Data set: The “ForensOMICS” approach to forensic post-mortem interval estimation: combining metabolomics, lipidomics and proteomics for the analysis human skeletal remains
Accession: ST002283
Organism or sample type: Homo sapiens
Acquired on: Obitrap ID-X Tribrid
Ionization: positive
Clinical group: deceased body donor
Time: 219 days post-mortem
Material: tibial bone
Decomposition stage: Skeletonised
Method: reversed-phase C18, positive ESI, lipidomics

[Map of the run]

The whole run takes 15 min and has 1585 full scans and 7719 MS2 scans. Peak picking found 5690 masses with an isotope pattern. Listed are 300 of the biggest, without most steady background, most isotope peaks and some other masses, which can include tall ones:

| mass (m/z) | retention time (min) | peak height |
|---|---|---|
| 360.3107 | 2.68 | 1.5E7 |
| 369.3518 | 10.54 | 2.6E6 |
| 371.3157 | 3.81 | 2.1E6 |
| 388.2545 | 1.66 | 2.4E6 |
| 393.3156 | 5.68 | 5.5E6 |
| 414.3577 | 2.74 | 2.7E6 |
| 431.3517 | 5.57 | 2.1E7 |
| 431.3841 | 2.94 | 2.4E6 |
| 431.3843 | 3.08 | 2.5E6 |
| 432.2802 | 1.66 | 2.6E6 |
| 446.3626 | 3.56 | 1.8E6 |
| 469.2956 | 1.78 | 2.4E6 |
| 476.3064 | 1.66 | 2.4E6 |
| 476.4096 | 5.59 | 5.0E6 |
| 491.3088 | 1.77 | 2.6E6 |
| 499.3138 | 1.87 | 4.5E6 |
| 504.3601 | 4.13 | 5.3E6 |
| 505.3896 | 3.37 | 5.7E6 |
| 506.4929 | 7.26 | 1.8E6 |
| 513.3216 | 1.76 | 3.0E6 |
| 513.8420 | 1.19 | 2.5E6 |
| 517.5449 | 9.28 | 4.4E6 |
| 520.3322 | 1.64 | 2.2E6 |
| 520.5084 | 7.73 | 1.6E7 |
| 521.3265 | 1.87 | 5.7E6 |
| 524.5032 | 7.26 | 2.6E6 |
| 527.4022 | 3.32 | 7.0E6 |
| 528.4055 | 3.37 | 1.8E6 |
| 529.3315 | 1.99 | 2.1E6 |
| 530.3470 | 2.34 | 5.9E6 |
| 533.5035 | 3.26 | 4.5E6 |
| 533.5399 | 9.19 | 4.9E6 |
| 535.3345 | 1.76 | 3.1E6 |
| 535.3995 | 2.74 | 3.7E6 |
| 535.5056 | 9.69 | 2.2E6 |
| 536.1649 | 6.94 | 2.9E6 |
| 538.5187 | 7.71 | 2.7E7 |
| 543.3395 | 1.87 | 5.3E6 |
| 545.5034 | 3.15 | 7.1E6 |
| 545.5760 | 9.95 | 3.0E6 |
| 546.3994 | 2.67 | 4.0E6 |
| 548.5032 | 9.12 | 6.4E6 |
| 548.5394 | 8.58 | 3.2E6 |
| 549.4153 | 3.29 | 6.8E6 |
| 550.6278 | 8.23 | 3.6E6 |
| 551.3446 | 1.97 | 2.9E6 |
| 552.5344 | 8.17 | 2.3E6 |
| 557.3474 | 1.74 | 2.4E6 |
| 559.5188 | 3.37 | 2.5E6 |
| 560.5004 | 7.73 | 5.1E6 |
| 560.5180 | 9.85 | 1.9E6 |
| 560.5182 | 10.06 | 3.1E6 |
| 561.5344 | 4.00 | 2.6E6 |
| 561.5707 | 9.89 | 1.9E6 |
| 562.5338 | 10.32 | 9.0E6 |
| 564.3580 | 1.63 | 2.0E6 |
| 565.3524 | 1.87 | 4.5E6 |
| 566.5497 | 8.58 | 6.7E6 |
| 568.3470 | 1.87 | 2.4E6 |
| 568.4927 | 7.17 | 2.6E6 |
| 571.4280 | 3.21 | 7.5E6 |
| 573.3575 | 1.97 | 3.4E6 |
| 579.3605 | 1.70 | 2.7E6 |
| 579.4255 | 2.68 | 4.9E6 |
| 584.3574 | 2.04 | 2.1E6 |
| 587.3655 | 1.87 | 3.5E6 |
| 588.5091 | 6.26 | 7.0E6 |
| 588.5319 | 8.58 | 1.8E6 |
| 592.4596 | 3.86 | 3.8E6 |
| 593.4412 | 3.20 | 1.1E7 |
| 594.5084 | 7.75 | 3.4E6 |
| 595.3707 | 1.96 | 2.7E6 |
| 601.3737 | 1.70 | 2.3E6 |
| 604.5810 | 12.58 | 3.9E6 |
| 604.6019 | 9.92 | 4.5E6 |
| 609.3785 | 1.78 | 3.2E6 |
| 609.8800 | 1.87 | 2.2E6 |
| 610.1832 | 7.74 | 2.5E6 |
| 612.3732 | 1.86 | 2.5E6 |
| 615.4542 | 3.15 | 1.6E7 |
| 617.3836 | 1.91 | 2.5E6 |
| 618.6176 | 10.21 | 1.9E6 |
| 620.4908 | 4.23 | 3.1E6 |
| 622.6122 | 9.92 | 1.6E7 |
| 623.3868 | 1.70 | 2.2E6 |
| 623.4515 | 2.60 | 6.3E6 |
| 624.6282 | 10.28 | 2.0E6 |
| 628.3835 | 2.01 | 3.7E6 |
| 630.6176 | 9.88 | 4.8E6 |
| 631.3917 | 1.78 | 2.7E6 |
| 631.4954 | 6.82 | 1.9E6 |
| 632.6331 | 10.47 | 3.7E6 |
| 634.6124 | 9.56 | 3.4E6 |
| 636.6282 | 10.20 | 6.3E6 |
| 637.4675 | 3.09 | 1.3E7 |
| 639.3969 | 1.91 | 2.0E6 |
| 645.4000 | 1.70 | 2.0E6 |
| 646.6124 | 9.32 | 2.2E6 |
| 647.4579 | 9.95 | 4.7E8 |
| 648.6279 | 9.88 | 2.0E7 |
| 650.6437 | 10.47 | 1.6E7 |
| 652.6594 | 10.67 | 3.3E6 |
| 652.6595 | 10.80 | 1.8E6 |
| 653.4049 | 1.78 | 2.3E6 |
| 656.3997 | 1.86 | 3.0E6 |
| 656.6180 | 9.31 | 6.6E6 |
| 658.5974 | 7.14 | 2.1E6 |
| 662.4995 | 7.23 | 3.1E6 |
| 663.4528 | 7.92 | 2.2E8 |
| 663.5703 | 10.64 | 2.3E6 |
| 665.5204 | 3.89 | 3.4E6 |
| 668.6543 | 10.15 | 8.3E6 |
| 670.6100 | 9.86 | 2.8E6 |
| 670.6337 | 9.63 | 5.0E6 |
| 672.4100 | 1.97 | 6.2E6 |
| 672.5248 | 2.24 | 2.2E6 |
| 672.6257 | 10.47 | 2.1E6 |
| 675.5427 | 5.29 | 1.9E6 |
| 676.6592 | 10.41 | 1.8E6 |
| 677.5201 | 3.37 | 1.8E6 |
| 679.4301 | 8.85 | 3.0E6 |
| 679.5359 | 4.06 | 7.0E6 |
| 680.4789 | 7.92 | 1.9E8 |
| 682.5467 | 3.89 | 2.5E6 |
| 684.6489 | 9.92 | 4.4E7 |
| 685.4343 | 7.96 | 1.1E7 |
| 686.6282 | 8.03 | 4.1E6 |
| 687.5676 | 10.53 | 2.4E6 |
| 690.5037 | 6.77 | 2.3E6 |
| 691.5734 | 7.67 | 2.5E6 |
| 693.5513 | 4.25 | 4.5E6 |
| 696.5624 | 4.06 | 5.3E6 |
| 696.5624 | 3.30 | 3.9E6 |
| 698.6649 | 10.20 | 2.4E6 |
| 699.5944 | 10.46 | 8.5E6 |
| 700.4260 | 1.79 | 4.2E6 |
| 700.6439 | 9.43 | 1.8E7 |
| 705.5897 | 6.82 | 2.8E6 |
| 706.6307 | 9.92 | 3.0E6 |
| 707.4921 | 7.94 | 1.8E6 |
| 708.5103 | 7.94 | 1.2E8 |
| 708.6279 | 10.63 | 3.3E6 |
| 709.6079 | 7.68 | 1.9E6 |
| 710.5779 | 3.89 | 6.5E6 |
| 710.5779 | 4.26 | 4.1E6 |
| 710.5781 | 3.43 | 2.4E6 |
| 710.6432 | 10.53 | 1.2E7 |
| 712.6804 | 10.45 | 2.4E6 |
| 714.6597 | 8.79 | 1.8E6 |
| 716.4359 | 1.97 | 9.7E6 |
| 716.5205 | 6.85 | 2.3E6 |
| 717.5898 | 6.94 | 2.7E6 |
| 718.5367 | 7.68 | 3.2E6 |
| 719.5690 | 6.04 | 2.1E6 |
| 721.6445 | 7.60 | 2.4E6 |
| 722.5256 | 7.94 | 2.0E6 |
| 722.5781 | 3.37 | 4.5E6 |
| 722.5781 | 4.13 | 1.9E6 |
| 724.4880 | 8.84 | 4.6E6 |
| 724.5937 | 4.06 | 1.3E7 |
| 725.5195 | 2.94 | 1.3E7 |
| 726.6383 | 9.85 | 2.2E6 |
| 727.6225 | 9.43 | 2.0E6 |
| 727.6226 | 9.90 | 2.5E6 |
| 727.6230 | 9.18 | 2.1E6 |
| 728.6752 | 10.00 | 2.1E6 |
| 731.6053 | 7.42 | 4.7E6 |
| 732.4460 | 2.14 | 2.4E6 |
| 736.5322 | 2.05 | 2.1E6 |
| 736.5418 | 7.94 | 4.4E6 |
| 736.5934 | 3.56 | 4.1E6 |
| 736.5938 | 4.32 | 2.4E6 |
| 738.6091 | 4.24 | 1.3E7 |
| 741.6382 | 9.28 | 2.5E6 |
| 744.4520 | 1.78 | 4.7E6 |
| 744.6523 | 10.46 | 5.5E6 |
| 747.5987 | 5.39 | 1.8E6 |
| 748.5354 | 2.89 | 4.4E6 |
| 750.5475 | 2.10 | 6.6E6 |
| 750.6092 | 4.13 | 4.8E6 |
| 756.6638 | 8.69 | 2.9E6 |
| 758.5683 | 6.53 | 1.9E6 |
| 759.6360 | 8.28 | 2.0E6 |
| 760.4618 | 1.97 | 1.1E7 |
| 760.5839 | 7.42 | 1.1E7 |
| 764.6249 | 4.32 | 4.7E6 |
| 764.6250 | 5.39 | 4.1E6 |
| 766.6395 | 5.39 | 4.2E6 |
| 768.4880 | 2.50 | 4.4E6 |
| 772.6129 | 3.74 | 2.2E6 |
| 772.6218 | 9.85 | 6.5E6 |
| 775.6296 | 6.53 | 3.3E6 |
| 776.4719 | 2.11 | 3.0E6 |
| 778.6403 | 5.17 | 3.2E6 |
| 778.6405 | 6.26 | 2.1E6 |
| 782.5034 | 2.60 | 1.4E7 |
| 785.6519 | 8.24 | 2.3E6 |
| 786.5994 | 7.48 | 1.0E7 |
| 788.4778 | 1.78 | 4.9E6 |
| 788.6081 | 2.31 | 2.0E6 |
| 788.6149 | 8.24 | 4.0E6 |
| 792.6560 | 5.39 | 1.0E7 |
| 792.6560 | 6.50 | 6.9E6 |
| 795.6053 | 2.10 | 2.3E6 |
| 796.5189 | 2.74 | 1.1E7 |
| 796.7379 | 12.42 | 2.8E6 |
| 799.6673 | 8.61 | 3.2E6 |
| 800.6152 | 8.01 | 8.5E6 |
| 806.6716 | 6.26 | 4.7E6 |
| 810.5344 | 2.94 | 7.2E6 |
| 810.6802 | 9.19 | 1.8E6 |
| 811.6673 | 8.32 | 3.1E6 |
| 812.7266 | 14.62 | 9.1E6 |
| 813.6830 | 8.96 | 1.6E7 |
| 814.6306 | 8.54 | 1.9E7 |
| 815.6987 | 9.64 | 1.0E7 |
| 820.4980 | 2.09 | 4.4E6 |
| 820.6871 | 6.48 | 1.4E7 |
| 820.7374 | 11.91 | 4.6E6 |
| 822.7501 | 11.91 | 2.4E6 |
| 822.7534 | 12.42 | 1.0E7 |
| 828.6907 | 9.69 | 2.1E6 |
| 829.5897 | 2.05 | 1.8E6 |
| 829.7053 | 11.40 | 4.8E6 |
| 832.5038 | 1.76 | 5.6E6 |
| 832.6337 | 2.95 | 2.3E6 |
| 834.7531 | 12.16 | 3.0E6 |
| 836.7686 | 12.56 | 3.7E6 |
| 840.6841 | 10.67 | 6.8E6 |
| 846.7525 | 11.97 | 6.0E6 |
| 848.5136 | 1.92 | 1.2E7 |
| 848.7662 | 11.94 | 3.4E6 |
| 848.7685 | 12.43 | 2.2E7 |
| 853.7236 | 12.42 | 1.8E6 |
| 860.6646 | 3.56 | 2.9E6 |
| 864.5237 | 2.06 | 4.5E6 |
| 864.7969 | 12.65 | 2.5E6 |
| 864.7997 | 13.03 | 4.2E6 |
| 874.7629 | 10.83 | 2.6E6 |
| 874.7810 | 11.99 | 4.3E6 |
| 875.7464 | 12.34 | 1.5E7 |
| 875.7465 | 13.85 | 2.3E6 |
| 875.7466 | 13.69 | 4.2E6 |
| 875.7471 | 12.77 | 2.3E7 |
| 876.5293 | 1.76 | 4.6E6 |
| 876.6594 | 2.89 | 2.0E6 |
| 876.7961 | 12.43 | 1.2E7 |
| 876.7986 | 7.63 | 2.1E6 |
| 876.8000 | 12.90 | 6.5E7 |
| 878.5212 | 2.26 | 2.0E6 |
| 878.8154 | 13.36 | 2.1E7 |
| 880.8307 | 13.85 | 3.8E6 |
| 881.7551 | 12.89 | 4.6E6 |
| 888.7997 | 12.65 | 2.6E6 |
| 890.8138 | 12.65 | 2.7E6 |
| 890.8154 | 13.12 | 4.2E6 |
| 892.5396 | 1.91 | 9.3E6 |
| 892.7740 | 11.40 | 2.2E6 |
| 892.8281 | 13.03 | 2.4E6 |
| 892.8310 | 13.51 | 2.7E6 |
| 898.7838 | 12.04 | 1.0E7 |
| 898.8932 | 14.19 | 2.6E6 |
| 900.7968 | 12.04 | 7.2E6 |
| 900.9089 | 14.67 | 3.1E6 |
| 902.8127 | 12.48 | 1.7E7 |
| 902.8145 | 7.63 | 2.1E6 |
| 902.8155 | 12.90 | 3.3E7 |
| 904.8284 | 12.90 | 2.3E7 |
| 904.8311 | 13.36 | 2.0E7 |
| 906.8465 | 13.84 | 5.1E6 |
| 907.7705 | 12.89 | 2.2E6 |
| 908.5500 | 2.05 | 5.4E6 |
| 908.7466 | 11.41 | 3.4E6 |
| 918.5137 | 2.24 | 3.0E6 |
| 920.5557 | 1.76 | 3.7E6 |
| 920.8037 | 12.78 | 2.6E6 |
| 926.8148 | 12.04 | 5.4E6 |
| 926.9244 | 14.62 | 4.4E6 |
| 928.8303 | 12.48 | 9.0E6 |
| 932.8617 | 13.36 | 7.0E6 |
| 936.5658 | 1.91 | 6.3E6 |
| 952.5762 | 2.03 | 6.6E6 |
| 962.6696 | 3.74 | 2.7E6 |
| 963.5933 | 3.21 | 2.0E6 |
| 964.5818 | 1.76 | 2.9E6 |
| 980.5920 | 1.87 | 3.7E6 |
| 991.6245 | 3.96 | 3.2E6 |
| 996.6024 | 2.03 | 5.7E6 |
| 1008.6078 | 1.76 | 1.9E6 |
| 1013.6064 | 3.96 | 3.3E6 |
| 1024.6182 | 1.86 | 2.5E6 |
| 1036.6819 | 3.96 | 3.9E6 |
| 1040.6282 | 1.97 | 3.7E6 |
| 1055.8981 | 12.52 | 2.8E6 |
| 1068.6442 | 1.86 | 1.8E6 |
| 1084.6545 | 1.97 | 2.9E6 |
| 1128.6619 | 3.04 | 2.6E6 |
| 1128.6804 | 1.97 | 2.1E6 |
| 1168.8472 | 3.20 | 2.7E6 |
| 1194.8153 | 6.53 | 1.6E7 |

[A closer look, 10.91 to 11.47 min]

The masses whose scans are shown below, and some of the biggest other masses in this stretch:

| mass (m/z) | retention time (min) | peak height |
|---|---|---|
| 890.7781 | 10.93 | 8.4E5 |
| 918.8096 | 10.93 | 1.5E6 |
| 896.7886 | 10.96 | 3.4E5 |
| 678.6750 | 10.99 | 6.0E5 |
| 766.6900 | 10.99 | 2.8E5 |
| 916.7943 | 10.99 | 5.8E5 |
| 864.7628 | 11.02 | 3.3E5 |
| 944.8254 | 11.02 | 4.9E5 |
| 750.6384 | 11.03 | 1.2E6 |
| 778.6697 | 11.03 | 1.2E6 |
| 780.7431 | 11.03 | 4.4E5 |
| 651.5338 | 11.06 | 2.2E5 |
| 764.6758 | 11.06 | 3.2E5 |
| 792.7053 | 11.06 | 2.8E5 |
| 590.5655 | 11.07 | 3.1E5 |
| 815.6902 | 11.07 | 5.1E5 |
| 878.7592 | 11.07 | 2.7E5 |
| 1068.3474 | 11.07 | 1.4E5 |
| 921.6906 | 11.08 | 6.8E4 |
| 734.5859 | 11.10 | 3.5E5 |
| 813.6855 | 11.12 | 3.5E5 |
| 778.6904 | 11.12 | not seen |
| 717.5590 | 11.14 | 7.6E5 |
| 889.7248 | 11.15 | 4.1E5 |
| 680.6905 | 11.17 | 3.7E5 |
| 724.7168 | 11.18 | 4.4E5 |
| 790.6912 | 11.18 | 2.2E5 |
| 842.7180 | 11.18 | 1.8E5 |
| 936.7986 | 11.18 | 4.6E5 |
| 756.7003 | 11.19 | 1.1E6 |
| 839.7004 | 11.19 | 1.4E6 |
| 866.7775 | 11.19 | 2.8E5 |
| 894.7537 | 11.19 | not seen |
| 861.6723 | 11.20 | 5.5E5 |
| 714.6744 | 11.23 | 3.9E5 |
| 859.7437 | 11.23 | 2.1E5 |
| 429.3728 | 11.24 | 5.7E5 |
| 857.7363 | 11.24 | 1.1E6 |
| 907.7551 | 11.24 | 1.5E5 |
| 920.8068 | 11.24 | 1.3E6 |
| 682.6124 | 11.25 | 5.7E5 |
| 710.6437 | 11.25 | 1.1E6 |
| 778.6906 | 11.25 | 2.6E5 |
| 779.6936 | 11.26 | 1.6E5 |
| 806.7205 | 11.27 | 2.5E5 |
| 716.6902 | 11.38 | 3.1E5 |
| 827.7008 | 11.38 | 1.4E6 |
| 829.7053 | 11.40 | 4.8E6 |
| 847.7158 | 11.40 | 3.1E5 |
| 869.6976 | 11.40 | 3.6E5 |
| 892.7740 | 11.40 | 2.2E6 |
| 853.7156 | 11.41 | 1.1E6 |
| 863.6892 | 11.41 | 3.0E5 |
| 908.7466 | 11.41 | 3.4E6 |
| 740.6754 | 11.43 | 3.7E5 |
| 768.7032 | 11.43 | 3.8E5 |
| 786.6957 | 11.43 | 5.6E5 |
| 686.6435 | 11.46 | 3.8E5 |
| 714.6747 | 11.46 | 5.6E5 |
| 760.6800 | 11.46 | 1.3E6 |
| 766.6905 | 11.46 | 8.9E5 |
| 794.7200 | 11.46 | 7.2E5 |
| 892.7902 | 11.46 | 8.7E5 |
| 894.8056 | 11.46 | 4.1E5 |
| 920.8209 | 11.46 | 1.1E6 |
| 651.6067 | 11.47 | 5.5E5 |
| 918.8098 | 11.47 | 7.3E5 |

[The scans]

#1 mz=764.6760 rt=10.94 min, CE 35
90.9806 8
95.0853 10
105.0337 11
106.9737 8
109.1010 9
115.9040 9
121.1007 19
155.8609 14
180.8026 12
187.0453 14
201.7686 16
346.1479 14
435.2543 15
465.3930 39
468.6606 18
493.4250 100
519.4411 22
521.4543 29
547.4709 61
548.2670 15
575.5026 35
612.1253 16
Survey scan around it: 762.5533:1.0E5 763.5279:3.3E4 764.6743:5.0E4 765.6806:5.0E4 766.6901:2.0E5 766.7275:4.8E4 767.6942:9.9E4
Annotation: Lipid: TG 44:2 (C47H86O6, [M+NH4]+).
Assigned peaks:
  575.5026 = C37H67O4+ (C10H23NO2 lost)
  547.4709 = C35H63O4+
  521.4543 = C33H61O4+
  519.4411 = C33H59O4+
  493.4250 = C31H57O4+
  465.3930 = C29H53O4+
  121.1007 = C9H13+
  109.1010 = C8H13+
  105.0337 = C7H5O+
  95.0853 = C7H11+

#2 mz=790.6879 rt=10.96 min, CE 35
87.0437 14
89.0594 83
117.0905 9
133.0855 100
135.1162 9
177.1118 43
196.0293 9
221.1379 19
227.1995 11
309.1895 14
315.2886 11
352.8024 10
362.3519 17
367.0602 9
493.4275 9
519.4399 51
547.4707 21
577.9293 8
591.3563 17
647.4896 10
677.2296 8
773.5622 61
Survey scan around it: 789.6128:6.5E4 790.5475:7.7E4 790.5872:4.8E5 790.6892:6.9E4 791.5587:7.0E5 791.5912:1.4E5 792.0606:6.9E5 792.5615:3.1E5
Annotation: Tentative composition C49H92NO6+.
Assigned peaks:
  547.4707 = C35H63O4+
  519.4399 = C33H59O4+
  315.2886 = C19H39O3+
  227.1995 = C14H27O2+
  135.1162 = C10H15+
  117.0905 = C6H13O2+
  87.0437 = C4H7O2+

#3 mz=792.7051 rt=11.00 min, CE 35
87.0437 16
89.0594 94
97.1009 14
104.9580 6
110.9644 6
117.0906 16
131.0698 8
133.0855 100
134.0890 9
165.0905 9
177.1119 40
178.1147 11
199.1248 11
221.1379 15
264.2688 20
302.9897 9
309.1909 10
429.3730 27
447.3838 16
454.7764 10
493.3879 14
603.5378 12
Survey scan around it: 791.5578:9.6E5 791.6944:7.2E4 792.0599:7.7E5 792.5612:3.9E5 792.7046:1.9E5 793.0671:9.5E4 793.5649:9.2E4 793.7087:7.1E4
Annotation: Tentative composition C49H94NO6+. The spectrum may be mixed.
Assigned peaks:
  493.3879 = C30H53O5+
  165.0905 = C10H13O2+
  131.0698 = C6H11O3+
  117.0906 = C6H13O2+
  97.1009 = C7H13+
  87.0437 = C4H7O2+

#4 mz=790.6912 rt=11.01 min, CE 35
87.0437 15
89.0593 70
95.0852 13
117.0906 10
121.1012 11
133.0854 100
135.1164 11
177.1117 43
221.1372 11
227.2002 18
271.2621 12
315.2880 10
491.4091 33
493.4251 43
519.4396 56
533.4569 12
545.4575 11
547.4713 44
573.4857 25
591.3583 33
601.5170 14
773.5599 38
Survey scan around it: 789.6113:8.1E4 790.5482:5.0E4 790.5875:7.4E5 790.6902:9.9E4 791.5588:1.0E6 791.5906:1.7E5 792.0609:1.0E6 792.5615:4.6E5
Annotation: Tentative composition C49H92NO6+.
Assigned peaks:
  601.5170 = C39H69O4+ (C10H23NO2 lost)
  573.4857 = C37H65O4+
  547.4713 = C35H63O4+
  519.4396 = C33H59O4+
  493.4251 = C31H57O4+
  491.4091 = C31H55O4+
  315.2880 = C19H39O3+
  271.2621 = C17H35O2+
  227.2002 = C14H27O2+
  135.1164 = C10H15+
  121.1012 = C9H13+
  117.0906 = C6H13O2+
  95.0852 = C7H11+
  87.0437 = C4H7O2+

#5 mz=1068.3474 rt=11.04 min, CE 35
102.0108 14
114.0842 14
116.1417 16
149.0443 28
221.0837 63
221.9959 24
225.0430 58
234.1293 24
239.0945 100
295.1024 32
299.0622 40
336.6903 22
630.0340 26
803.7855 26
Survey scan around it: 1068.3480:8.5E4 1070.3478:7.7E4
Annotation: Reads as siloxane background ion. A better scan would help confirm this.

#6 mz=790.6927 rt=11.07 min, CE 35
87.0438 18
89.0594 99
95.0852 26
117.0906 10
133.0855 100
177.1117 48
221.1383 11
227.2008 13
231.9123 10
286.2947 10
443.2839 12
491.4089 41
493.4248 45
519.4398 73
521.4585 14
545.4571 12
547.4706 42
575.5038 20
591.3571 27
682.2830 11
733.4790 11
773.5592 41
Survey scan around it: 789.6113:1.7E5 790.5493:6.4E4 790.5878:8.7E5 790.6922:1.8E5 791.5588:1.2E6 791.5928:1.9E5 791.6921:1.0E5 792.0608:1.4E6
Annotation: Tentative composition C49H92NO6+.
Assigned peaks:
  547.4706 = C35H63O4+
  519.4398 = C33H59O4+
  493.4248 = C31H57O4+
  491.4089 = C31H55O4+
  227.2008 = C14H27O2+
  117.0906 = C6H13O2+
  95.0852 = C7H11+
  87.0438 = C4H7O2+

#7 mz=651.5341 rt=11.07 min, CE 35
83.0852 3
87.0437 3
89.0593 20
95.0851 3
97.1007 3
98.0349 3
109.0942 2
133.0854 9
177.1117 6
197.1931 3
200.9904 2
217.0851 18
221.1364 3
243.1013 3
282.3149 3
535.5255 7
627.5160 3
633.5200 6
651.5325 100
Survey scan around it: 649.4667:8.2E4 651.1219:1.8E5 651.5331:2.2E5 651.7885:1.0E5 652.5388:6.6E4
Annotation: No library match. Formula: undetermined. Small ions: 98.0349 C3H4N3O+, 97.1007 C7H13+, 95.0851 C7H11+, 89.0593 C4H9O2+, 87.0437 C4H7O2+, 83.0852 C6H11+. The spectrum may be mixed.

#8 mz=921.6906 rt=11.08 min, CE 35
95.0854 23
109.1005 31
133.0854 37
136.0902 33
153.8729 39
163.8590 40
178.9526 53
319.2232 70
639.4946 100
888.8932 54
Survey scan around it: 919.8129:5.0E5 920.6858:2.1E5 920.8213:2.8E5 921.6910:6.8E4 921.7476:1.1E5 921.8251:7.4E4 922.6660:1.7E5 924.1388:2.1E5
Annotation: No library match. Formula: undetermined. Small ions: 109.1005 C8H13+, 95.0854 C7H11+. The spectrum may be mixed.

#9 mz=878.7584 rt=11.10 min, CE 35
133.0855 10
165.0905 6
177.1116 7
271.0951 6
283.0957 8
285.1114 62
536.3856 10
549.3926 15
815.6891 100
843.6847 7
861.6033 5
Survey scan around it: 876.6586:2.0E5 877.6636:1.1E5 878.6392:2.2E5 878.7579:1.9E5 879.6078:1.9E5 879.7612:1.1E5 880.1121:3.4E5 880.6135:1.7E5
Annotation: Tentative composition C57H100NO5+. Another ion of the same compound would help confirm this. The spectrum may be mixed.
Assigned peaks:
  815.6891 = C55H91O4+
  536.3856 = C35H52O4+•
  285.1114 = C17H17O4+
  283.0957 = C17H15O4+
  271.0951 = C16H15O4+
  165.0905 = C10H13O2+

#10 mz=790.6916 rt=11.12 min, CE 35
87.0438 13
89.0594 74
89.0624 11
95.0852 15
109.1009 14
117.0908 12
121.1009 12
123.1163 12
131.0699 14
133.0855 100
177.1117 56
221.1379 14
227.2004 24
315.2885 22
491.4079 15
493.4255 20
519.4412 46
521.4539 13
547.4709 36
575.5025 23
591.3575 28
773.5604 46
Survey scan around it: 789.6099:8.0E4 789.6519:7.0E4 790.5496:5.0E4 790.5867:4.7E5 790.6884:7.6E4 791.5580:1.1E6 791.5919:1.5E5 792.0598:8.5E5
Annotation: Tentative composition C49H92NO6+.
Assigned peaks:
  575.5025 = C37H67O4+
  547.4709 = C35H63O4+
  521.4539 = C33H61O4+
  491.4079 = C31H55O4+
  315.2885 = C19H39O3+
  227.2004 = C14H27O2+
  131.0699 = C6H11O3+
  123.1163 = C9H15+
  121.1009 = C9H13+
  117.0908 = C6H13O2+
  109.1009 = C8H13+
  95.0852 = C7H11+
  87.0438 = C4H7O2+

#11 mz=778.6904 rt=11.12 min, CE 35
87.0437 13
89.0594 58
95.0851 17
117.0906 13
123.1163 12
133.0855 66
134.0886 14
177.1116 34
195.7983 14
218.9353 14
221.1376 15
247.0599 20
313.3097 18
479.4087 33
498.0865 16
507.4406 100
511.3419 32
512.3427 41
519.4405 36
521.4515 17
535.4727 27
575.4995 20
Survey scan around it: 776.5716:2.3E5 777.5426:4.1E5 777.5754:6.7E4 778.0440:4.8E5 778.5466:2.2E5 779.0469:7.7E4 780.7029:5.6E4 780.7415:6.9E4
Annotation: Lipid: TG 45:2 (C48H88O6, [M+NH4]+). Sum composition; the individual chains are not resolved.
Assigned peaks:
  519.4405 = C33H59O4+
  507.4406 = C32H59O4+
  479.4087 = C30H55O4+
  313.3097 = C20H41O2+
  123.1163 = C9H15+
  117.0906 = C6H13O2+
  95.0851 = C7H11+
  87.0437 = C4H7O2+

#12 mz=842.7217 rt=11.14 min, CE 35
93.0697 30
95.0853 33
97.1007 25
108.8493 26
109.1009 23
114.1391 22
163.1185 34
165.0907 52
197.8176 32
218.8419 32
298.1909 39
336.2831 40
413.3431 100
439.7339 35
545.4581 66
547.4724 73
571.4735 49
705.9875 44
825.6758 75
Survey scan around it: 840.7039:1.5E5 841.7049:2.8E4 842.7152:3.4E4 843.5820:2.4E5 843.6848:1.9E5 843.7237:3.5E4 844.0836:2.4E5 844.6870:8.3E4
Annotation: [M+NH4]+ of TG 50:5, C53H92O6 (rule-based lipid annotation).
Assigned peaks:
  547.4724 = C35H63O4+
  298.1909 = C20H26O2+•
  165.0907 = C10H13O2+
  109.1009 = C8H13+
  97.1007 = C7H13+
  95.0853 = C7H11+
  93.0697 = C7H9+

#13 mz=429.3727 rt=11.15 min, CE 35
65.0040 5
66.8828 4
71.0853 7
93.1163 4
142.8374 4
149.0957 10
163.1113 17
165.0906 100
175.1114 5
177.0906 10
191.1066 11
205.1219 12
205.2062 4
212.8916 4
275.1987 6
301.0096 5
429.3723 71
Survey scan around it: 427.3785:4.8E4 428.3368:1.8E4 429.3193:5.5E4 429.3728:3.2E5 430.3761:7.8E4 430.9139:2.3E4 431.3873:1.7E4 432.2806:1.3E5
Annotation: Composition C29H49O2+; not identified further. Class: Prenol lipids.
Assigned peaks:
  429.3723 = C29H49O2+ precursor
  275.1987 = C18H27O2+ (C11H22 lost)
  205.1219 = C13H17O2+
  191.1066 = C12H15O2+
  177.0906 = C11H13O2+
  175.1114 = C12H15O+
  165.0906 = C10H13O2+
  163.1113 = C11H15O+
  149.0957 = C10H13O+
  71.0853 = C5H11+
Chance of each structure for C29H48O2 [M+H]+:
  Cc1c(C)c2c(c(C)c1O)CCC(C)(C=CCC(C)CCCC(C)CCCC(C)C)O2: 26%
  something else: 74%

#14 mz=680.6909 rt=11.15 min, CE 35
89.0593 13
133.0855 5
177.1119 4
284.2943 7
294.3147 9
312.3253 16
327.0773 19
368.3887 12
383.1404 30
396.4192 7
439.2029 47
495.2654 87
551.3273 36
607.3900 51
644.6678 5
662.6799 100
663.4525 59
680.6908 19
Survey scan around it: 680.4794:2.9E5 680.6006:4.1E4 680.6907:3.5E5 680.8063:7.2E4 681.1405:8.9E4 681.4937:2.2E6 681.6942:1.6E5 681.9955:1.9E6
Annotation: Likely formula C44H89NO3 ([M+H]+, ion C44H90NO3+). Some main peaks are unassigned, so the spectrum may be mixed. The spectrum may be mixed.

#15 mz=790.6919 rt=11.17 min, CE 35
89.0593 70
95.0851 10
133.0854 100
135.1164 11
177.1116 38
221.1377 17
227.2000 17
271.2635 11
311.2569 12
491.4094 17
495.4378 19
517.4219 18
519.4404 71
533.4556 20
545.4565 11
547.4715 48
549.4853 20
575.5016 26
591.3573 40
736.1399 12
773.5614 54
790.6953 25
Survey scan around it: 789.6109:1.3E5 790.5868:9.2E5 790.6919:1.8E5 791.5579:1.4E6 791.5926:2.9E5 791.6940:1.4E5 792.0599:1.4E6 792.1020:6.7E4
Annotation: Tentative composition C49H92NO6+.
Assigned peaks:
  790.6953 = C49H92NO6+ precursor
  575.5016 = C37H67O4+
  549.4853 = C35H65O4+
  547.4715 = C35H63O4+
  545.4565 = C35H61O4+
  533.4556 = C34H61O4+
  519.4404 = C33H59O4+
  517.4219 = C33H57O4+
  495.4378 = C31H59O4+
  491.4094 = C31H55O4+
  311.2569 = C19H35O3+
  227.2000 = C14H27O2+
  135.1164 = C10H15+
  95.0851 = C7H11+

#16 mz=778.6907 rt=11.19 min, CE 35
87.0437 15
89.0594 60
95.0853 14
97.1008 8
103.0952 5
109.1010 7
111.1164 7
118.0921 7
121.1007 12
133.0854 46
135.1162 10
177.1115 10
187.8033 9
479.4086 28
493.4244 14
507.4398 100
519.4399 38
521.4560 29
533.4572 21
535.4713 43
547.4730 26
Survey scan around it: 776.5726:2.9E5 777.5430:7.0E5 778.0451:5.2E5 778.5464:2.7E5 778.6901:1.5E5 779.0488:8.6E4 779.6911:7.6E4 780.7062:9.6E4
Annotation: Likely formula C48H88O6 ([M+NH4]+, ion C48H92NO6+). Class: Glycerolipids.
Assigned peaks:
  535.4713 = C34H63O4+
  521.4560 = C33H61O4+
  519.4399 = C33H59O4+
  507.4398 = C32H59O4+
  493.4244 = C31H57O4+
  479.4086 = C30H55O4+
  135.1162 = C10H15+
  121.1007 = C9H13+
  111.1164 = C8H15+
  109.1010 = C8H13+
  97.1008 = C7H13+
  95.0853 = C7H11+
  87.0437 = C4H7O2+

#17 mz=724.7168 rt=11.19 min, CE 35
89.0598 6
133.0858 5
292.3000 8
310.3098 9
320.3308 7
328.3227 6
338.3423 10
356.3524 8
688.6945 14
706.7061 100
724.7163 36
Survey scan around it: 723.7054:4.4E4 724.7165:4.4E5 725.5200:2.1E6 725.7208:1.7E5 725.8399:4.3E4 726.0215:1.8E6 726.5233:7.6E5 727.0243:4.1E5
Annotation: Likely formula C46H93NO4 ([M+H]+, ion C46H94NO4+). Class: Sphingolipids.
Assigned peaks:
  724.7163 = C46H94NO4+ precursor
  706.7061 = C46H92NO3+ (H2O lost)
  688.6945 = C46H90NO2+ (2 H2O lost)
  356.3524 = C22H46NO2+
  320.3308 = C22H42N+
  310.3098 = C20H40NO+
  292.3000 = C20H38N+

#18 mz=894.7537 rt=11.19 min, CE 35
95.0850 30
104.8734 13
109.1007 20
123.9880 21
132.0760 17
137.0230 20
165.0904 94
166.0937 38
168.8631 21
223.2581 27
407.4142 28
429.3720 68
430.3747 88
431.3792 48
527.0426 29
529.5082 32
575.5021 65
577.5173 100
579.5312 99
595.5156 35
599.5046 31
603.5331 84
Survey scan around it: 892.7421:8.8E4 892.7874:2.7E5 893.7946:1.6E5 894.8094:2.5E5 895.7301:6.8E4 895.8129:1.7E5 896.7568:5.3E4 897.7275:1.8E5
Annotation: Composition C57H100NO6+; not identified further.
Assigned peaks:
  603.5331 = C39H71O4+
  579.5312 = C37H71O4+
  577.5173 = C37H69O4+
  575.5021 = C37H67O4+
  429.3720 = C29H49O2+
  165.0904 = C10H13O2+
  137.0230 = C7H5O3+
  109.1007 = C8H13+
  95.0850 = C7H11+

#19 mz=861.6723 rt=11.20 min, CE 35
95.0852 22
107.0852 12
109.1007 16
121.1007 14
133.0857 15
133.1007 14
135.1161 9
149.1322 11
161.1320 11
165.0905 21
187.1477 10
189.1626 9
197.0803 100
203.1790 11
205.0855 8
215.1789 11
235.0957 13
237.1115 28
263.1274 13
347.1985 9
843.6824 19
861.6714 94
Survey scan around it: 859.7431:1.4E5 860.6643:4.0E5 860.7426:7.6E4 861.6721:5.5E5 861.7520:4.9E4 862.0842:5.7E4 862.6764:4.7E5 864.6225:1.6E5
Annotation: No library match. Formula: undetermined. Small ions: 161.1320 C12H17+, 149.1322 C11H17+, 135.1161 C10H15+, 121.1007 C9H13+, 109.1007 C8H13+, 107.0852 C8H11+, 95.0852 C7H11+.

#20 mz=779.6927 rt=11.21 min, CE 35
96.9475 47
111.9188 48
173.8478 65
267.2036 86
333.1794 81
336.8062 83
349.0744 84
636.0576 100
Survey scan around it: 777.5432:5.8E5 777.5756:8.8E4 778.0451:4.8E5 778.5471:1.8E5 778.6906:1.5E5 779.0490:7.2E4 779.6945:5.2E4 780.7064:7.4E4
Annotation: Tentative composition C48H92NO6+. What was isolated is the M+1 isotope of that ion. The spectrum may be mixed.

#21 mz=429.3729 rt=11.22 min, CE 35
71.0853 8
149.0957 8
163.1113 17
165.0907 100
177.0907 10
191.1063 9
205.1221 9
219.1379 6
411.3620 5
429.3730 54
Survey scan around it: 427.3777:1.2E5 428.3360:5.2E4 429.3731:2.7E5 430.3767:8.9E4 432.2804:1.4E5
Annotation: Composition C29H49O2+; not identified further.
Assigned peaks:
  429.3730 = C29H49O2+ precursor
  411.3620 = C29H47O+ (H2O lost)
  219.1379 = C14H19O2+
  205.1221 = C13H17O2+
  191.1063 = C12H15O2+
  177.0907 = C11H13O2+
  165.0907 = C10H13O2+
  163.1113 = C11H15O+
  149.0957 = C10H13O+
  71.0853 = C5H11+

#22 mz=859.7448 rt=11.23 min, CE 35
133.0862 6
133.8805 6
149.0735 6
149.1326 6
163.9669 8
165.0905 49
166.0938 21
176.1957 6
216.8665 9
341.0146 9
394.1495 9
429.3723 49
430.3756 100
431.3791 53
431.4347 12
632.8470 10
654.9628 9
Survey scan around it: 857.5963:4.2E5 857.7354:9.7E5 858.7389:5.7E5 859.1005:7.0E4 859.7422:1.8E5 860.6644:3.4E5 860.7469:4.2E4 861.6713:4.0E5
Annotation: Tentative composition C53H99N2O6+. Another ion of the same compound would help confirm this.
Assigned peaks:
  431.4347 = C29H55N2+
  429.3723 = C29H49O2+
  165.0905 = C10H13O2+
  149.1326 = C11H17+

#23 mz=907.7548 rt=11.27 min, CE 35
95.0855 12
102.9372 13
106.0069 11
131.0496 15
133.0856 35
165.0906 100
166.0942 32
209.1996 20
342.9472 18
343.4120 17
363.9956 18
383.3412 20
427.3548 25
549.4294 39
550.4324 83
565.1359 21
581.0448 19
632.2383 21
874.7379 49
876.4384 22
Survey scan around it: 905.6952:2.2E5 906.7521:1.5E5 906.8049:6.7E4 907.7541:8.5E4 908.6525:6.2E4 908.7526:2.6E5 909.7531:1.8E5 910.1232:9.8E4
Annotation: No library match. Formula: undetermined. Small ions: 165.0906 C10H13O2+, 95.0855 C7H11+.

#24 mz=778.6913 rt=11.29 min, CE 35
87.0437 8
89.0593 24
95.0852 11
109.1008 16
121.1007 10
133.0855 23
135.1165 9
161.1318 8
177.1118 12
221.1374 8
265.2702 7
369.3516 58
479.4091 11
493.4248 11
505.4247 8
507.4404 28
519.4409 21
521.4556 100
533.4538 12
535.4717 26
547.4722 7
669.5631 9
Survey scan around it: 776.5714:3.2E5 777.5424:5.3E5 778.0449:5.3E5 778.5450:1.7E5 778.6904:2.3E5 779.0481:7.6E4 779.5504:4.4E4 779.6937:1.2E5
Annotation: Likely formula C48H88O6 ([M+NH4]+, ion C48H92NO6+). Class: Glycerolipids.
Assigned peaks:
  547.4722 = C35H63O4+
  535.4717 = C34H63O4+
  533.4538 = C34H61O4+
  521.4556 = C33H61O4+
  519.4409 = C33H59O4+
  507.4404 = C32H59O4+
  505.4247 = C32H57O4+
  493.4248 = C31H57O4+
  479.4091 = C30H55O4+
  369.3516 = C27H45+
  161.1318 = C12H17+
  135.1165 = C10H15+
  121.1007 = C9H13+
  109.1008 = C8H13+
  95.0852 = C7H11+
  87.0437 = C4H7O2+

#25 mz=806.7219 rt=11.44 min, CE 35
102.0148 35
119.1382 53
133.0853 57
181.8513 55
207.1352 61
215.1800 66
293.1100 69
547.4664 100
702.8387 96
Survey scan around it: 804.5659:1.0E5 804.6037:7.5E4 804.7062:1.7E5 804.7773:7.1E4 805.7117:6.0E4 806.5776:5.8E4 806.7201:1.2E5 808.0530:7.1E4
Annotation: Tentative composition C50H96NO6+. Some main peaks are unassigned, so the spectrum may be mixed.

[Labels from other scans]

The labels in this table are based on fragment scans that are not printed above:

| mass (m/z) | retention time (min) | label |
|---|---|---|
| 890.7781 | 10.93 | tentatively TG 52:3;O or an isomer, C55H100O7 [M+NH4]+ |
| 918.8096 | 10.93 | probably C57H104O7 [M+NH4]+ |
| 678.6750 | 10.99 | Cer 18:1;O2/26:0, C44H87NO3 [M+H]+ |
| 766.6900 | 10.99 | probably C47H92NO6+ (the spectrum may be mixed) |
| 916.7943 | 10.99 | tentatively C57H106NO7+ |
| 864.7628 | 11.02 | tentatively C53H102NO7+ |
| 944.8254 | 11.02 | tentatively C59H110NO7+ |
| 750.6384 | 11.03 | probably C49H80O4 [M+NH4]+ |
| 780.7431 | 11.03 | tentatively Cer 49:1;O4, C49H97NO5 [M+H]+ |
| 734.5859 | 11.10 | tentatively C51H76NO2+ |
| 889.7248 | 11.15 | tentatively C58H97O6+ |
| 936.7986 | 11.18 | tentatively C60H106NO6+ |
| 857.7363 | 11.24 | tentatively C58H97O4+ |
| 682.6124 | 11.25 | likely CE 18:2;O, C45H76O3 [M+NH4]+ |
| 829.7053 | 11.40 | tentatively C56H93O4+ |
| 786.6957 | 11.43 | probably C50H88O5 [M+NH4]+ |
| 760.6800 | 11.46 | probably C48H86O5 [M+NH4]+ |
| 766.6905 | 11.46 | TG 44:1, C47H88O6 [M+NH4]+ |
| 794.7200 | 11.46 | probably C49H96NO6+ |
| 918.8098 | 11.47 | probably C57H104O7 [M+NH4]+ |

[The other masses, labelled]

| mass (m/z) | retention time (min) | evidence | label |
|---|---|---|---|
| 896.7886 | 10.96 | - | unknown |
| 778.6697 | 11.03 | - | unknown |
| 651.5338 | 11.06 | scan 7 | unknown |
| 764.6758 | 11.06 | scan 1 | TG 44:2, C47H86O6 [M+NH4]+ |
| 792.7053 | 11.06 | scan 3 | tentatively C49H94NO6+ (the spectrum may be mixed) |
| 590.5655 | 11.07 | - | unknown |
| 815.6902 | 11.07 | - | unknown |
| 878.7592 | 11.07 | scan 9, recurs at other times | tentatively C57H100NO5+ (the spectrum may be mixed) (perhaps background, or a peak's tail) |
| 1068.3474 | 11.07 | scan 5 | probably a siloxane background ion |
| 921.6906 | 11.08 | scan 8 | unknown |
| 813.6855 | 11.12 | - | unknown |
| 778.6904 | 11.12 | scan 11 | TG 45:2, C48H88O6 [M+NH4]+ (not in the survey scan, so doubtful) |
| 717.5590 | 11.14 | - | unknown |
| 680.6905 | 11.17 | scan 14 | probably C44H89NO3 [M+H]+ (the spectrum may be mixed) |
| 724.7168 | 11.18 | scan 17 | probably C46H93NO4 [M+H]+ |
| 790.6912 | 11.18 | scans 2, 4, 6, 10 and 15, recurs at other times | tentatively C49H92NO6+ (perhaps background, or a peak's tail) |
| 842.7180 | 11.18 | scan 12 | TG 50:5, C53H92O6 [M+NH4]+ |
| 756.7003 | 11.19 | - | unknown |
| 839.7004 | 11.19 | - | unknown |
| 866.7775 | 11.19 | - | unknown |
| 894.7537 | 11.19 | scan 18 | C57H100NO6+ (not in the survey scan, so doubtful) |
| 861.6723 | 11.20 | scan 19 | unknown |
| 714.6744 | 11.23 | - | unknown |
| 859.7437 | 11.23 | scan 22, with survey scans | probably an isotope peak of 857.7363, and not the ion that its scan alone suggests |
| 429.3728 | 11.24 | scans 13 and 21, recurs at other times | C29H49O2+ (perhaps background, or a peak's tail) |
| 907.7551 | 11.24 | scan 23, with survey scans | probably an isotope peak of 906.7522 |
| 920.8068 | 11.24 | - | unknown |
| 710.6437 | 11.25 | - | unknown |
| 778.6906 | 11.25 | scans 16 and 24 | probably C48H88O6 [M+NH4]+ |
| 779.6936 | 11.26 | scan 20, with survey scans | probably an isotope peak of 778.6906 |
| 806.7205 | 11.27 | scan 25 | tentatively C50H96NO6+ (the spectrum may be mixed) |
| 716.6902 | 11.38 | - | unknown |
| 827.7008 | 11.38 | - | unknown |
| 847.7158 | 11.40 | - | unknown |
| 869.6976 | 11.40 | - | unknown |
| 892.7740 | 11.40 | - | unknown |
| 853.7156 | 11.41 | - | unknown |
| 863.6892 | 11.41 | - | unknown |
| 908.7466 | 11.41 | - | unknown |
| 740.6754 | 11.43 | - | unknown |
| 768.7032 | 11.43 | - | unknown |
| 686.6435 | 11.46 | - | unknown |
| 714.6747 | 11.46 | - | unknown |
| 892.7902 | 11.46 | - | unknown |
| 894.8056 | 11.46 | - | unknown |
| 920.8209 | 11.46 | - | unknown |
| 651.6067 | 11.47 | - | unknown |